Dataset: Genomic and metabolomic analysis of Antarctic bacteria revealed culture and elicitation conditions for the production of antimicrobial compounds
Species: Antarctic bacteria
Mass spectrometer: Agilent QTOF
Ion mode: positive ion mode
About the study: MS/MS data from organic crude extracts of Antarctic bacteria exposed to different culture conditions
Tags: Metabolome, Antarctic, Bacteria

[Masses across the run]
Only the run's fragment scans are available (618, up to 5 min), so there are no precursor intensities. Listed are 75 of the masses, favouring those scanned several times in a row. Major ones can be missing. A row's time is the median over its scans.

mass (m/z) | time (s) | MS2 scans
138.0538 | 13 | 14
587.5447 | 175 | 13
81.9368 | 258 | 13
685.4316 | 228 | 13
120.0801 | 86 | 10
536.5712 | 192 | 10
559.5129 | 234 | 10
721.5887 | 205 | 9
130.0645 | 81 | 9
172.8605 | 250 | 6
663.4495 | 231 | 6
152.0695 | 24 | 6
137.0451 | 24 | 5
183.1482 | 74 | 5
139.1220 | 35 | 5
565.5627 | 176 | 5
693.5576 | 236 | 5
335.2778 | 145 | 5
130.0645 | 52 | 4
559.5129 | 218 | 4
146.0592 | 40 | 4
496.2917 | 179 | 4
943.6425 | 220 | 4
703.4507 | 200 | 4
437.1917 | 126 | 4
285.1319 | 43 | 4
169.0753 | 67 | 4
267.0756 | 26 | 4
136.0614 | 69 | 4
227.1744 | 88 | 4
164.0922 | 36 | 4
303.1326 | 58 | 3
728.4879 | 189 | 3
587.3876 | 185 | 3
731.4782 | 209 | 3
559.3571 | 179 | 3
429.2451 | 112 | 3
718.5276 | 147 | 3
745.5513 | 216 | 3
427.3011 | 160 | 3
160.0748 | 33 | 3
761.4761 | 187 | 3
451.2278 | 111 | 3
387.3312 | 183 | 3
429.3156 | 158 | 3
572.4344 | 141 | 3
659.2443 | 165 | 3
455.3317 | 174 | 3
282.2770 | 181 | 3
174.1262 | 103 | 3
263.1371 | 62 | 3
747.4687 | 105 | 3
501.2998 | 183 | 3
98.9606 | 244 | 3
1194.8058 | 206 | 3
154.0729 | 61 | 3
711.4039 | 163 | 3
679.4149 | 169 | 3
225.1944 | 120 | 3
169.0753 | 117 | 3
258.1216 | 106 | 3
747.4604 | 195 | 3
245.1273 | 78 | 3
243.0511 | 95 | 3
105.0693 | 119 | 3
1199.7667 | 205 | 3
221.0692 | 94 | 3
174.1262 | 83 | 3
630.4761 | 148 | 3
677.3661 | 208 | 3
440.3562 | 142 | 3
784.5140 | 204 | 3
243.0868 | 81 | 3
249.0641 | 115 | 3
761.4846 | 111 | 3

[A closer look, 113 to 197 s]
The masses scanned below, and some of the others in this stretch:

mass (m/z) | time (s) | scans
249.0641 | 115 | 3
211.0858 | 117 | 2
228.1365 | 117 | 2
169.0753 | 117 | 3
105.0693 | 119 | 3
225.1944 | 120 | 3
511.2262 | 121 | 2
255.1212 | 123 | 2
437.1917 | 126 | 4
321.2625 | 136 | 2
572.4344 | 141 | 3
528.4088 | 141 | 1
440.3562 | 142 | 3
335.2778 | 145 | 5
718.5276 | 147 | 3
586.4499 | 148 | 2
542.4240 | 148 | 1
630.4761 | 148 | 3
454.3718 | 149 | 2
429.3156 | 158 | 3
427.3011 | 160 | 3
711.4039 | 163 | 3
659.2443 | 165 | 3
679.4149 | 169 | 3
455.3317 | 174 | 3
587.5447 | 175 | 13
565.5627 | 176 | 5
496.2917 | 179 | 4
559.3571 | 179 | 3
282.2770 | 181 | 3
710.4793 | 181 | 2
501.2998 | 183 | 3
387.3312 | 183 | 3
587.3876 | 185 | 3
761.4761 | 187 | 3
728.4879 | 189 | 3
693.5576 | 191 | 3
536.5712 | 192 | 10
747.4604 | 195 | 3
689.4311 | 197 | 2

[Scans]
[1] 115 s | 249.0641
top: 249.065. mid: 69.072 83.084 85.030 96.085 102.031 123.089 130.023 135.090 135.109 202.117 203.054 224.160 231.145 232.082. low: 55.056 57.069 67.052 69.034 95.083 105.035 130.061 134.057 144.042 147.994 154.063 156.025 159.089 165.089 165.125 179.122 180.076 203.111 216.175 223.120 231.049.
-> Tentative composition C15H9N2O2+. This scan alone may not settle the call. Much of the strong signal is not assigned to this ion.

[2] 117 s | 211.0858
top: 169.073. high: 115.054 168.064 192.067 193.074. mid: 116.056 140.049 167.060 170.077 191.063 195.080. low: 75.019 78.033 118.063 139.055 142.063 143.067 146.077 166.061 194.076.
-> The ion is C13H11N2O+. This scan alone may not settle the call. Much of the strong signal is not assigned to this ion.

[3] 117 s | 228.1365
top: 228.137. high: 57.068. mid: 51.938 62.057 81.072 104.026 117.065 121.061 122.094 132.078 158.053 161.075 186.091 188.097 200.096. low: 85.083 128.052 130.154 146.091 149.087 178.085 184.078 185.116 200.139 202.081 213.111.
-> Tentative composition C13H19NNaO+. Another ion of the same compound would help confirm this.

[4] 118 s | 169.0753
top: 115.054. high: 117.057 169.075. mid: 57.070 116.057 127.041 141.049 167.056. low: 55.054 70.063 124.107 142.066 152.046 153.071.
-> The ion is C11H9N2+. Class: Indoles and derivatives. Possibly formed in the source.
Peak formulas, by exact mass:
- 115.054 C9H7+ loss of C2H2N2
- 142.066 C10H8N+ loss of HCN
- 169.075 C11H9N2+ precursor

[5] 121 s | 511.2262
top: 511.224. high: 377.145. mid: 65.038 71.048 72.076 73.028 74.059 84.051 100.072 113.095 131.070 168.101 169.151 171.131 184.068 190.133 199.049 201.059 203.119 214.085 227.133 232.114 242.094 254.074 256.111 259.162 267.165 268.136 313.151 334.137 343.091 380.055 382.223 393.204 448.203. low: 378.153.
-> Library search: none. No formula scored well. Small ions: 74.059 C3H8NO+, 73.028 C3H5O2+.

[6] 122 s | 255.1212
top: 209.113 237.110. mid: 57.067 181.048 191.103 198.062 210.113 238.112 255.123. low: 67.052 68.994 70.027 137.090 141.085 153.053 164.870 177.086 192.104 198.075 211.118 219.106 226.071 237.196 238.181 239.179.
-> Ion C13H19O5+, likely [M+H]+ of C13H18O5; structure open.

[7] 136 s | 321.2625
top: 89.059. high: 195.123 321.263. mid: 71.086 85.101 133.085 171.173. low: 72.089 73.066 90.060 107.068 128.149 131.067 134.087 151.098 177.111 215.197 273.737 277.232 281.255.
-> Ion C17H37O5+, likely [M+H]+ of C17H36O5; structure open.
Peak formulas, by exact mass:
- 71.086 C5H11+
- 85.101 C6H13+
- 171.173 C11H23O+ loss of C6H14O4
- 195.123 C8H19O5+ loss of C9H18
- 321.263 C17H37O5+ precursor
Ranked candidates for C17H36O5 [M+H]+:
- 2-[2-[2-(2-nonoxyethoxy)ethoxy]ethoxy]ethanol, CCCCCCCCCOCCOCCOCCOCCO (49%)
- 2-[2-[2-[2-(7-methyloctoxy)ethoxy]ethoxy]ethoxy]ethanol, CC(C)CCCCCCOCCOCCOCCOCCO (4%)
- 2-[2-[2-[2-(2-methyloctoxy)ethoxy]ethoxy]ethoxy]ethanol, CCCCCCC(C)COCCOCCOCCOCCO (4%)
- 2-[2-[2-[2-(3-methyloctoxy)ethoxy]ethoxy]ethoxy]ethanol, CCCCCC(C)CCOCCOCCOCCOCCO (4%)
- 2-[2-[2-[2-(6-methyloctoxy)ethoxy]ethoxy]ethoxy]ethanol, CCC(C)CCCCCOCCOCCOCCOCCO (3%)
- something else (36%)

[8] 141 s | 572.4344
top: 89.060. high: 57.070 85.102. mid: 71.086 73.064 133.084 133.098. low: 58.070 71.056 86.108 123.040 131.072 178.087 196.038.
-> Ion C28H62NO10+, likely [M+NH4]+ of C28H58O10; structure open. Class: Organooxygen compounds.
Peak formulas, by exact mass:
- 57.070 C4H9+
- 71.086 C5H11+
- 73.064 C4H9O+
- 85.102 C6H13+
- 89.060 C4H9O2+
- 178.087 C10H12NO2+
Ranked candidates for C28H58O10 [M+NH4]+:
- CCCCCCCCCCOCCOCCOCCOCCOCCOCCOCCOCCOCCO (53%)
- CC(C)CCCCCCCOCCOCCOCCOCCOCCOCCOCCOCCOCCO (4%)
- something else (43%)

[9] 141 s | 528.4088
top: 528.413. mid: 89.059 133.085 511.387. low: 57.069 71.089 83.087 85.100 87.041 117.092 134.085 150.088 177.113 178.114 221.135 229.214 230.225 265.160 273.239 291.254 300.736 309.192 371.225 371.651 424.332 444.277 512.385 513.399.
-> Ion C26H58NO9+, likely [M+NH4]+ of C26H54O9; structure open. Class: Organooxygen compounds.
Peak formulas, by exact mass:
- 57.069 C4H9+
- 85.100 C6H13+
- 89.059 C4H9O2+
- 117.092 C6H13O2+
- 133.085 C6H13O3+
- 229.214 C14H29O2+
- 273.239 C16H33O3+
- 371.225 C16H35O9+ loss of C10H23N
- 511.387 C26H55O9+ loss of NH3
- 528.413 C26H58NO9+ precursor
Ranked candidates for C26H54O9 [M+NH4]+:
- CCCCCCCCCCOCCOCCOCCOCCOCCOCCOCCOCCO (49%)
- CC(C)CCCCCCCOCCOCCOCCOCCOCCOCCOCCOCCO (5%)
- something else (46%)

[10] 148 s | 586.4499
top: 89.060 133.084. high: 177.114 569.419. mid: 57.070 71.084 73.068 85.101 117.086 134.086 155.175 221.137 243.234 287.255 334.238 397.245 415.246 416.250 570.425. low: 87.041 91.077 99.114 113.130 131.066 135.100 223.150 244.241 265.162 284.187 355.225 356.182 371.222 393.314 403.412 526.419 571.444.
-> The ion is C29H64NO10+. Class: Organooxygen compounds.
Peak formulas, by exact mass:
- 57.070 C4H9+
- 71.084 C5H11+
- 85.101 C6H13+
- 89.060 C4H9O2+
- 133.084 C6H13O3+
- 135.100 C6H15O3+
- 221.137 C10H21O5+
- 284.187 C15H26NO4+
- 287.255 C17H35O3+
- 416.250 C17H38NO10+ loss of C12H26
- 569.419 C29H61O10+ loss of NH3

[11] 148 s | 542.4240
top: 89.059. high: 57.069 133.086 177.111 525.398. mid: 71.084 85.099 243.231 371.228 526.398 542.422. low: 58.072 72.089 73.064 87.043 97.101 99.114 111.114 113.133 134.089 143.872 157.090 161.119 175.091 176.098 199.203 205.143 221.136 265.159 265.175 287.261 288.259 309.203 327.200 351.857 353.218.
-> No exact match. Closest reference: Polidocanol, CCCCCCCCCCCCOCCOCCOCCOCCOCCOCCOCCOCCOCCO ([M+NH4]+ 600.4681), shifted by -58.0419 (-C3H6O). That gives C27H56O9 ([M+NH4]+). The link is tentative.
Peak formulas, by exact mass:
- 57.069 C4H9+
- 71.084 C5H11+
- 73.064 C4H9O+
- 87.043 C4H7O2+
- 89.059 C4H9O2+
- 97.101 C7H13+
- 113.133 C8H17+
- 133.086 C6H13O3+
- 177.111 C8H17O4+
- 199.203 C13H27O+
- 221.136 C10H21O5+
- 243.231 C15H31O2+
- 327.200 C14H31O8+
- 371.228 C16H35O9+ loss of C11H25N
- 525.398 C27H57O9+ loss of NH3
- 542.422 C27H60NO9+ precursor

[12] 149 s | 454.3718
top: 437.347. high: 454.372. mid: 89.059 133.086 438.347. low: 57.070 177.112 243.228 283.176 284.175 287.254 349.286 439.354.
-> Ion C23H52NO7+, likely [M+NH4]+ of C23H48O7; structure open. Class: Organooxygen compounds.
Peak formulas, by exact mass:
- 57.070 C4H9+
- 89.059 C4H9O2+
- 133.086 C6H13O3+
- 283.176 C12H27O7+ loss of C11H25N
- 437.347 C23H49O7+ loss of NH3
- 454.372 C23H52NO7+ precursor
Ranked candidates for C23H48O7 [M+NH4]+:
- CCCCCCCCCCCOCCOCCOCCOCCOCCOCCO (50%)
- something else (50%)

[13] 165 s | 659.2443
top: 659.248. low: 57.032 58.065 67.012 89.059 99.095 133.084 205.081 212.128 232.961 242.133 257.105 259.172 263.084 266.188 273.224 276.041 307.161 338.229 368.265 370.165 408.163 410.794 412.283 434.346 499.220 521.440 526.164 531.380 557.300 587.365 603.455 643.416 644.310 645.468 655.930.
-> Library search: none. No formula scored well. Small ions: 89.059 C4H9O2+, 58.065 C3H8N+. Possible markers: 89.059 (polyethylene glycol unit).

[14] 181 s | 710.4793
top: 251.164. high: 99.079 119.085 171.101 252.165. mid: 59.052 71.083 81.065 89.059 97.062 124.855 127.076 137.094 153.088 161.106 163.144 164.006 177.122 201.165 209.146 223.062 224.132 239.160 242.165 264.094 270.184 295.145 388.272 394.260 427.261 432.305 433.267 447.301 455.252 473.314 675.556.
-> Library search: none. No formula scored well. Small ions: 127.076 C7H11O2+, 89.059 C4H9O2+.

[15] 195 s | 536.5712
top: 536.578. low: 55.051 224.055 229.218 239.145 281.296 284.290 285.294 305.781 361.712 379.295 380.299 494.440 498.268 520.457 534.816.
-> The ion is C36H74NO+. This scan alone may not settle the call.

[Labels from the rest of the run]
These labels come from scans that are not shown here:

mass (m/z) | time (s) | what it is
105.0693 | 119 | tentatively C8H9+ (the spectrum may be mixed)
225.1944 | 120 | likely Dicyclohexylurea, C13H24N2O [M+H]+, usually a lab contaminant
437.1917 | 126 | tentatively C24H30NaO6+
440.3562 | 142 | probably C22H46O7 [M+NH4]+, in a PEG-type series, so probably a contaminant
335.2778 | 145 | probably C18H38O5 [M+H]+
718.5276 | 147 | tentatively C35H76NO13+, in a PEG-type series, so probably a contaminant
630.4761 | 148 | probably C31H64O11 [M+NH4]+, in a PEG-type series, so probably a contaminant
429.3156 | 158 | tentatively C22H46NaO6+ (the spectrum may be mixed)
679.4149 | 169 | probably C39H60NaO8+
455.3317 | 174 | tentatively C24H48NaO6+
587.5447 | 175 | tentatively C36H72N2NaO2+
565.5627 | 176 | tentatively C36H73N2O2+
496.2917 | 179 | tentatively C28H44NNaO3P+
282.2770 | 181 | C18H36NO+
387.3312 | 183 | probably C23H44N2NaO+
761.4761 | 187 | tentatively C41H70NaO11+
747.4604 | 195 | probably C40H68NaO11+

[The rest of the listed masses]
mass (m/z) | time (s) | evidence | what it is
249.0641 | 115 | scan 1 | tentatively C15H9N2O2+ (the spectrum may be mixed)
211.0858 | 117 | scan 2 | probably C13H11N2O+ (the spectrum may be mixed)
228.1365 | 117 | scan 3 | tentatively C13H19NNaO+
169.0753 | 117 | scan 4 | C11H9N2+
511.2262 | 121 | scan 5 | unassigned
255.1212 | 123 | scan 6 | probably C13H18O5 [M+H]+
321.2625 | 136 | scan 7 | probably C17H36O5 [M+H]+
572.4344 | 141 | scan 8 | probably C28H58O10 [M+NH4]+, in a PEG-type series, so probably a contaminant
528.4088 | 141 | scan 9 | probably C26H54O9 [M+NH4]+, in a PEG-type series, so probably a contaminant
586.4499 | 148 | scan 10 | C29H64NO10+, in a PEG-type series, so probably a contaminant
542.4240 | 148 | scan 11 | probably C27H56O9 [M+NH4]+, in a PEG-type series, so probably a contaminant
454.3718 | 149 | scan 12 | probably C23H48O7 [M+NH4]+, in a PEG-type series, so probably a contaminant
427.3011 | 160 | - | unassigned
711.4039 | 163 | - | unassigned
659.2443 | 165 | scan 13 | unassigned
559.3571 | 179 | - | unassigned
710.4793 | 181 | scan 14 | unassigned
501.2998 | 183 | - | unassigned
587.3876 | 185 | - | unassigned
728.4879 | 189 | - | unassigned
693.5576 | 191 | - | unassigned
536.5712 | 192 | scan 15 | probably C36H74NO+
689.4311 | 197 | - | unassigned